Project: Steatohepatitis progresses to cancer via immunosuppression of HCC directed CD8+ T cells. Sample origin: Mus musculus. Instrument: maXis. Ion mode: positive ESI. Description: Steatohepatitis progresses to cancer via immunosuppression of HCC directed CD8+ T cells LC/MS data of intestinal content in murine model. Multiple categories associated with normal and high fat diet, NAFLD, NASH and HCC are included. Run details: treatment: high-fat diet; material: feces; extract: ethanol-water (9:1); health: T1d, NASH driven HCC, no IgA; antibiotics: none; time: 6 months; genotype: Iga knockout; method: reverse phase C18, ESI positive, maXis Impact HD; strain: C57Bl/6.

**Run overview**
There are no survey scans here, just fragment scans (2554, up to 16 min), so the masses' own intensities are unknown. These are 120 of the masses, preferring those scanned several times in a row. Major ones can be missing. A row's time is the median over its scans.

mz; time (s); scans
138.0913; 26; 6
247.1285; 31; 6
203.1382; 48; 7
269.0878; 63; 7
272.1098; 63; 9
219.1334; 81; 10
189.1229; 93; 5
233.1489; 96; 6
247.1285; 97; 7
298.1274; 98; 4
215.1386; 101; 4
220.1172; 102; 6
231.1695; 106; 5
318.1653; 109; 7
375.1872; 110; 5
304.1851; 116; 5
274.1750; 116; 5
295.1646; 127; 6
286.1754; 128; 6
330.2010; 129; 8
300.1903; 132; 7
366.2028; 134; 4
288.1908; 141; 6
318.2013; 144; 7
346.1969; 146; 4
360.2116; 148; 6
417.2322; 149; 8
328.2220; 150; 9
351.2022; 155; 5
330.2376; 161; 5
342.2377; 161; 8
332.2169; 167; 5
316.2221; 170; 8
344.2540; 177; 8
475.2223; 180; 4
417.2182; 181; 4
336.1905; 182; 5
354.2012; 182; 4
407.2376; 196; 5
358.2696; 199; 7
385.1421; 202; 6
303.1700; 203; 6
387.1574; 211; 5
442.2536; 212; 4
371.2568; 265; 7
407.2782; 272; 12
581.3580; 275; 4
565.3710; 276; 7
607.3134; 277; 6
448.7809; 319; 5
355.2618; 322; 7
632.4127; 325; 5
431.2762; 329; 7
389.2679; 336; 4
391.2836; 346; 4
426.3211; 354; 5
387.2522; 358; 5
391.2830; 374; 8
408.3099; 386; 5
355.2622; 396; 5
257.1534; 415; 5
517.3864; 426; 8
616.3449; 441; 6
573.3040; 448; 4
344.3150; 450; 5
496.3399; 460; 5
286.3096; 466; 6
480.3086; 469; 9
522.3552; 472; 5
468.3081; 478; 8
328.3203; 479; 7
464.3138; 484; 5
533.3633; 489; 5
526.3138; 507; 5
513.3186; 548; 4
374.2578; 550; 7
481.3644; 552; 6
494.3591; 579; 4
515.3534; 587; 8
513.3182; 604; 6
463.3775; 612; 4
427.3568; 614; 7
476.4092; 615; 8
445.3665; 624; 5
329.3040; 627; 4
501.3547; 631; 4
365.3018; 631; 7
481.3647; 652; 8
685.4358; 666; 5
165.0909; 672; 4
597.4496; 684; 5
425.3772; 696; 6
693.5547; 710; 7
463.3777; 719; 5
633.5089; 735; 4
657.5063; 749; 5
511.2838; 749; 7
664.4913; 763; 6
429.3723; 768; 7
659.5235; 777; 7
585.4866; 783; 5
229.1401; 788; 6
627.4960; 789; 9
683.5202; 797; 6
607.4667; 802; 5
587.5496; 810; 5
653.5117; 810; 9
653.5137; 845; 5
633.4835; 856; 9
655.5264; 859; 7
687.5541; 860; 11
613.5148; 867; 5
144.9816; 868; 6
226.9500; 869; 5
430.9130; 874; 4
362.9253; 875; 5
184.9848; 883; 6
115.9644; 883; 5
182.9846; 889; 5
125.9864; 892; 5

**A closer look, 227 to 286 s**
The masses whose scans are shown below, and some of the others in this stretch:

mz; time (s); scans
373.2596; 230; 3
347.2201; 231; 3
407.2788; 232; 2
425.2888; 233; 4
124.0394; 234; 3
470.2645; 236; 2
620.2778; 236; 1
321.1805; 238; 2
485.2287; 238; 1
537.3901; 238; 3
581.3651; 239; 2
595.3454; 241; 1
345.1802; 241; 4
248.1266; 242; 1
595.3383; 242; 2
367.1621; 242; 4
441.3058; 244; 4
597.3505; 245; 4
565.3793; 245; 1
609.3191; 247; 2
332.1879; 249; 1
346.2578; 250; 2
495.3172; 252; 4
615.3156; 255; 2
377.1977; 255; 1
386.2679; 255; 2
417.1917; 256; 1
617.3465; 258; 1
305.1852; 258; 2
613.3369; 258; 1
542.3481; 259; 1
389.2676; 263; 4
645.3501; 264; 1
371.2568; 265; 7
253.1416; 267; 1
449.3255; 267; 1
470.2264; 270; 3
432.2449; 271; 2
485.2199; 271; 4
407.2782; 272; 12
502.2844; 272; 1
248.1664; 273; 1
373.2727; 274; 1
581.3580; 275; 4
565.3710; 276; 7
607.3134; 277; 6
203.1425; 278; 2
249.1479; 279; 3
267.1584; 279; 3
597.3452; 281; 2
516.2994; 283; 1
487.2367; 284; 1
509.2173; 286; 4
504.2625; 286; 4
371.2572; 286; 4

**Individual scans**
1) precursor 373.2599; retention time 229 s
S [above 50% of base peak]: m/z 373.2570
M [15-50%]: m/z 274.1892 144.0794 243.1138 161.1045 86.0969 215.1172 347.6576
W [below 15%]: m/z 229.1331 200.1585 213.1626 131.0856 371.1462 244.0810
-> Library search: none. Formula: undetermined. Small ions: 131.0856 C10H11+, 86.0969 C5H12N+.

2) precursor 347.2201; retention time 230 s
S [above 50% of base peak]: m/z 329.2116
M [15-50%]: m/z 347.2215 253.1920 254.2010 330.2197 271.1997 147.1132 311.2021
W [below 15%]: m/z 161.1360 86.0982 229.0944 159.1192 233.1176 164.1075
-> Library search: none. Formula: undetermined. Mass differences fit H2O to 329.2116.

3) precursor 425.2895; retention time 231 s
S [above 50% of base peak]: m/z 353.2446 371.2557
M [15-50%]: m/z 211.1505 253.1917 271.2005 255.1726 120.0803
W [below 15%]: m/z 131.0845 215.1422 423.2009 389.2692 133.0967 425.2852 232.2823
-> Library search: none. Formula: undetermined. Mass differences fit 2 H2O to 389.2692. Small ions: 133.0967 C5H13N2O2+, 120.0803 C8H10N+.

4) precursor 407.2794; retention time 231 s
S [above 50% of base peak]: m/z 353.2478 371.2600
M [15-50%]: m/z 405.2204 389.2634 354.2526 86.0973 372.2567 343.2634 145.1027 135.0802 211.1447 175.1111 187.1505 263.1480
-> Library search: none. Formula: undetermined. Mass differences fit 2 H2O to 371.2600, 3 H2O to 353.2478, CH2O2 + H2O to 343.2634. Small ions: 86.0973 C5H12N+.

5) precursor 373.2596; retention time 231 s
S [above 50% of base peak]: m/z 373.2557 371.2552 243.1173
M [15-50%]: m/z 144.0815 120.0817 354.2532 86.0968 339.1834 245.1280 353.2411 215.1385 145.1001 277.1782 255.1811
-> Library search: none. Formula: undetermined. Small ions: 144.0815 C10H10N+, 120.0817 C8H10N+, 86.0968 C5H12N+.

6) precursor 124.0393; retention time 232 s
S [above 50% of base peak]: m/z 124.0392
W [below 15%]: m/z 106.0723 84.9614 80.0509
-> Best ion formula, uncertain: C6H6NO2+.

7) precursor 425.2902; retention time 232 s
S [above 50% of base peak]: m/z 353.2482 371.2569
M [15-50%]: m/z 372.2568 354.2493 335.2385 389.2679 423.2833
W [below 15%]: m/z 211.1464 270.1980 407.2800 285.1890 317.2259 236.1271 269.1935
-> C24H41O6+; most likely C24H40O6 as [M+H]+. No structure assigned. (p = 0.83). Class: Steroids and steroid derivatives.
Fragment ions:
- 335.2385 = C24H31O+
- 353.2482 = C24H33O2+
- 371.2569 = C24H35O3+
- 389.2679 = C24H37O4+
- 407.2800 = C24H39O5+

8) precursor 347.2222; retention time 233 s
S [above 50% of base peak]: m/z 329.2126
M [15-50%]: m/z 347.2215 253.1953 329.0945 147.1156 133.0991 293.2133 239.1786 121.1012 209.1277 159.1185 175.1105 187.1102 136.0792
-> Best ion formula, uncertain: C21H31O4+.

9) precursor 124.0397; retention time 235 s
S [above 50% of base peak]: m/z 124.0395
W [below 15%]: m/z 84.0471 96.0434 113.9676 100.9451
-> Best ion formula, uncertain: C6H6NO2+.

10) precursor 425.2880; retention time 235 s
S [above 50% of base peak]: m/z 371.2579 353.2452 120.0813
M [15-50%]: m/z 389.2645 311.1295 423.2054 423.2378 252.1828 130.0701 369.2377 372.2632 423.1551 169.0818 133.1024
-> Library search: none. Formula: undetermined. Mass differences fit 3 H2O to 371.2579. Small ions: 120.0813 C8H10N+.

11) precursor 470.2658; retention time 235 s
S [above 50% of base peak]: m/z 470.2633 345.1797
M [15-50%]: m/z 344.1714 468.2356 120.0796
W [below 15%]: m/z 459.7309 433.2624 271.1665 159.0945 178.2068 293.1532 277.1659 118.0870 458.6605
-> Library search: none. Formula: undetermined. Small ions: 118.0870 C5H12NO2+.

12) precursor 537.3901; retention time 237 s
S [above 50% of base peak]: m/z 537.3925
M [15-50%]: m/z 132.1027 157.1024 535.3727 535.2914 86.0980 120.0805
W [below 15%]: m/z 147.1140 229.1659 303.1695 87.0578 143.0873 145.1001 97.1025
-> Ion formula C30H53N2O6+; adduct and structure open. A better scan would help confirm this.

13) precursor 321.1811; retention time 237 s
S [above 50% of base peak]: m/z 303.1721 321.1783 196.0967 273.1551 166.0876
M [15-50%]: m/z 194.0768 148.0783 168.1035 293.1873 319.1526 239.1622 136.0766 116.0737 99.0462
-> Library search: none. Formula: undetermined. Mass differences fit H2O to 303.1721, CO to 293.1873. Small ions: 136.0766 C8H10NO+.

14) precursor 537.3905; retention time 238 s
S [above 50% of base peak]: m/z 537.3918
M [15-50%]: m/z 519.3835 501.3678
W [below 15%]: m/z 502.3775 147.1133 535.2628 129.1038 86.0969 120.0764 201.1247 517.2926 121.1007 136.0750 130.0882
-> Ion formula C30H53N2O6+; adduct and structure open. A better scan would help confirm this.

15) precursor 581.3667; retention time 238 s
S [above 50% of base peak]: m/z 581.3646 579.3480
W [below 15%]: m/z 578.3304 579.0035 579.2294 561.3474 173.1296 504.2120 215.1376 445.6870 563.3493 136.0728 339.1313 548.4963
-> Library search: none. Formula: undetermined.

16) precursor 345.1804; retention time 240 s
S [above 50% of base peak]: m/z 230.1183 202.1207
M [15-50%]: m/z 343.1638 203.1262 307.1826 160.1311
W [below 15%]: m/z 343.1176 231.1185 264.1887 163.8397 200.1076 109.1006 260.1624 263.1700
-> C19H25N2O4+; most likely C19H24N2O4 as [M+H]+. No structure assigned.

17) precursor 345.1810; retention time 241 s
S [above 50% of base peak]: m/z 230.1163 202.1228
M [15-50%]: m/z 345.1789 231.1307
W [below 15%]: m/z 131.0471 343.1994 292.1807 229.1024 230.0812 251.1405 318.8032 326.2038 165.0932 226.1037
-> C19H25N2O4+; most likely C19H24N2O4 as [M+H]+. No structure assigned. A better scan would help confirm this. (p = 0.87).
Fragment ions:
- 202.1228 = C13H16NO+
- 229.1024 = C18H13+
- 230.0812 = C13H12NO3+
- 230.1163 = C14H16NO2+
- 251.1405 = C13H19N2O3+
- 345.1789 = C19H25N2O4+ (precursor)

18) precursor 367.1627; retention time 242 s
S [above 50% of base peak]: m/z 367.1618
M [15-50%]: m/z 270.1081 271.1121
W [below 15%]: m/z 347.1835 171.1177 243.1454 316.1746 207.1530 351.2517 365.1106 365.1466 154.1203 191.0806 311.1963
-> Elutes with scan 16, and the two masses fit one molecule, C19H24N2O4, as [M+H]+ there and [M+Na]+ here. That would make the ion C19H24N2NaO4+.

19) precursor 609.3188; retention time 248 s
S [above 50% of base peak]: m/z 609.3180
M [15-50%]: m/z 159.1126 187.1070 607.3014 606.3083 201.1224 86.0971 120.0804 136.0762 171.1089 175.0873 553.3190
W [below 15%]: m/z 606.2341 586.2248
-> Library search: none. Candidate ion formulas, none certain: C31H49N2O8S+, score 0.15. Small ions: 136.0762 C8H10NO+, 120.0804 C8H10N+, 86.0971 C5H12N+.

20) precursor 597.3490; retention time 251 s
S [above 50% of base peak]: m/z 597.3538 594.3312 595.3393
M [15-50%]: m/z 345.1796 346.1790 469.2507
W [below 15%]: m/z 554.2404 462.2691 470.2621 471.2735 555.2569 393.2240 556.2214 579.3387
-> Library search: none. Formula: undetermined.

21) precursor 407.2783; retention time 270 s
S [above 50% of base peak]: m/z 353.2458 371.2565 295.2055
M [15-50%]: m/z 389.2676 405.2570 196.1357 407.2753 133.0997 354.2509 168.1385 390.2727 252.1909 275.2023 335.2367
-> Ion formula C24H39O5+; adduct and structure open. (p = 0.99).
Fragment ions:
- 295.2055 = C21H27O+
- 335.2367 = C24H31O+
- 353.2458 = C24H33O2+
- 371.2565 = C24H35O3+
- 389.2676 = C24H37O4+
- 407.2753 = C24H39O5+ (precursor)

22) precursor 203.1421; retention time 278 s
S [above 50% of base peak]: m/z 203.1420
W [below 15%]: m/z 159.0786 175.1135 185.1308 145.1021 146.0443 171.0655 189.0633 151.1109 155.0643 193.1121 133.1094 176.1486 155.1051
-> Best ion formula, uncertain: C14H19O+. May be an in-source fragment.

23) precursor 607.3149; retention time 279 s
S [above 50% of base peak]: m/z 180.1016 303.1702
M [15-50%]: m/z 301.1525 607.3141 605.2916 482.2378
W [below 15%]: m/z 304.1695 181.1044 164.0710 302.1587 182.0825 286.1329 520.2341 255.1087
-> C33H43N4O7+; most likely C33H42N4O7 as [M+H]+. No structure assigned. (p = 0.84). Class: Tetrapyrroles and derivatives.
Fragment ions:
- 164.0710 = C9H10NO2+
- 180.1016 = C10H14NO2+
- 255.1087 = C10H15N4O4+
- 286.1329 = C19H16N3+
- 303.1702 = C17H23N2O3+
- 304.1695 = C21H22NO+
- 520.2341 = C30H34NO7+
- 607.3141 = C33H43N4O7+ (precursor)

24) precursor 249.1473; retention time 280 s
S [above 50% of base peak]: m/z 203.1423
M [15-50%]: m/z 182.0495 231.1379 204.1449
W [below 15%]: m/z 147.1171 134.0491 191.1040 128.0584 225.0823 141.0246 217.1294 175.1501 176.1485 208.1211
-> Ion formula C15H21O3+; adduct and structure open. A better scan would help confirm this. (p = 0.93).
Fragment ions:
- 147.1171 = C11H15+
- 203.1423 = C14H19O+
- 231.1379 = C15H19O2+

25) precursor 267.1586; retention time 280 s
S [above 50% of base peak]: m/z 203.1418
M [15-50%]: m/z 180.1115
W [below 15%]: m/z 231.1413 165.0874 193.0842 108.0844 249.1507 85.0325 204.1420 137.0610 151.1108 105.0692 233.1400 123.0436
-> Ion formula C15H23O4+; adduct and structure open. A better scan would help confirm this.

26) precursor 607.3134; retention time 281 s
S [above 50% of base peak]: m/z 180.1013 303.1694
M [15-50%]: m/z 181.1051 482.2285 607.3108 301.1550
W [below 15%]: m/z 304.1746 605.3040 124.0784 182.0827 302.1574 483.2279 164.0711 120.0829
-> C33H43N4O7+; most likely C33H42N4O7 as [M+H]+. No structure assigned. (p = 0.85). Class: Tetrapyrroles and derivatives.
Fragment ions:
- 164.0711 = C9H10NO2+
- 180.1013 = C10H14NO2+
- 301.1550 = C17H21N2O3+
- 303.1694 = C17H23N2O3+
- 482.2285 = C26H32N3O6+
- 483.2279 = C30H31N2O4+
- 607.3108 = C33H43N4O7+ (precursor)

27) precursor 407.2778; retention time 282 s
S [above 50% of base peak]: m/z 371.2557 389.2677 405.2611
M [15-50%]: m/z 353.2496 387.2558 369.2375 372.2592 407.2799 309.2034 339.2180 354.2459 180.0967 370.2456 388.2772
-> Ion formula C24H39O5+; adduct and structure open.

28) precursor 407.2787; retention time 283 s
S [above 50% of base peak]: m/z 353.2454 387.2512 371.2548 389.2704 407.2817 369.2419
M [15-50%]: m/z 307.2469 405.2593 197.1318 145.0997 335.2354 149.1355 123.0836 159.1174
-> Best ion formula, uncertain: C24H39O5+.

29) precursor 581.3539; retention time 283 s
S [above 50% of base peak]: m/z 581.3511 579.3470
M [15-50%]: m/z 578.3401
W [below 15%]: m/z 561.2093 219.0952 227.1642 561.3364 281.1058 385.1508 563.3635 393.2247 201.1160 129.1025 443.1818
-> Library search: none. Formula: undetermined. Small ions: 129.1025 C6H13N2O+.

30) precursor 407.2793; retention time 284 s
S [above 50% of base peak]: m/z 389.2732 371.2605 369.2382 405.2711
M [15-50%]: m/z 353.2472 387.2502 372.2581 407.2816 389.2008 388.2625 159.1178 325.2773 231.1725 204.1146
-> Best ion formula, uncertain: C24H39O5+.

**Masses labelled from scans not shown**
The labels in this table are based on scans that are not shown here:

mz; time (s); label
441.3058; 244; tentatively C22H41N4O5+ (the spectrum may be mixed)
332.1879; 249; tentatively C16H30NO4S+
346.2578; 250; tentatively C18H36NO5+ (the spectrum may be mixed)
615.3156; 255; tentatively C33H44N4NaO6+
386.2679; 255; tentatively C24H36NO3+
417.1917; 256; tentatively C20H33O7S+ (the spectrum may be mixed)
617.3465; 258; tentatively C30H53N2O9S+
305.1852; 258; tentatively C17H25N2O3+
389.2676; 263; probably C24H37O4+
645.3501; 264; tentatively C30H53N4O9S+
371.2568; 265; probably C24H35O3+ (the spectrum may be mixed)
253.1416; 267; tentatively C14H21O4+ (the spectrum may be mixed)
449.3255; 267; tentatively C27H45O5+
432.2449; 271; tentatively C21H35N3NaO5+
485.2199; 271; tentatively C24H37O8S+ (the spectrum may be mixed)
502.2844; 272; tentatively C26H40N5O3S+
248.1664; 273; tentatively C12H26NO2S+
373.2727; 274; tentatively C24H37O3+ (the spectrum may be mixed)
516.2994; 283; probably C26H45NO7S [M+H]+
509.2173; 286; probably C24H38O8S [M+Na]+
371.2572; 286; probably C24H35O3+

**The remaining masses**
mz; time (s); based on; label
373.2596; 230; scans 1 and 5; not assigned
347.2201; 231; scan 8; tentatively C21H31O4+
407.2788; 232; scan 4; not assigned
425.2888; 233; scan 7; probably C24H40O6 [M+H]+
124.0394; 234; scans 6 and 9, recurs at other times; tentatively C6H6NO2+ (perhaps background, or a peak's tail)
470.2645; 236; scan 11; not assigned
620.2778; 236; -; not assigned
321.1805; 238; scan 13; not assigned
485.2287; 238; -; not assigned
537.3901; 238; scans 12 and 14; probably C30H53N2O6+
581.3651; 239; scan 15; not assigned
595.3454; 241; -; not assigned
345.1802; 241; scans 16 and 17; probably C19H24N2O4 [M+H]+
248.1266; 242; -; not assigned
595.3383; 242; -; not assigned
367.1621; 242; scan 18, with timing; probably [M+Na]+ of the molecule that gives 345.1802 (C19H24N2O4)
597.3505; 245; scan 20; not assigned
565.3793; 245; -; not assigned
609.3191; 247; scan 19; not assigned
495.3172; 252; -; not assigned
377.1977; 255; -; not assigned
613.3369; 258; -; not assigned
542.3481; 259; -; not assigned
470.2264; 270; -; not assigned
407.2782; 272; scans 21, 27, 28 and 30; C24H39O5+
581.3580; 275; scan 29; not assigned
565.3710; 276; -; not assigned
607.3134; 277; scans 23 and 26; probably C33H42N4O7 [M+H]+
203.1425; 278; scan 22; tentatively C14H19O+
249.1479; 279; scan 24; probably C15H21O3+
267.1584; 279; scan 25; probably C15H23O4+
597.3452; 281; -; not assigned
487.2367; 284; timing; probably [M+H]+ of the molecule that gives 509.2173 (C24H38O8S)
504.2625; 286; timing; probably [M+NH4]+ of the molecule that gives 509.2173 (C24H38O8S)

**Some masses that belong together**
- At 241 s, 2 masses probably come from one molecule, C19H24N2O4: 345.1802 [M+H]+ and 367.1621 [M+Na]+.
- At 286 s, 3 masses probably come from one molecule, C24H38O8S: 509.2173 [M+Na]+, 487.2367 [M+H]+ and 504.2625 [M+NH4]+.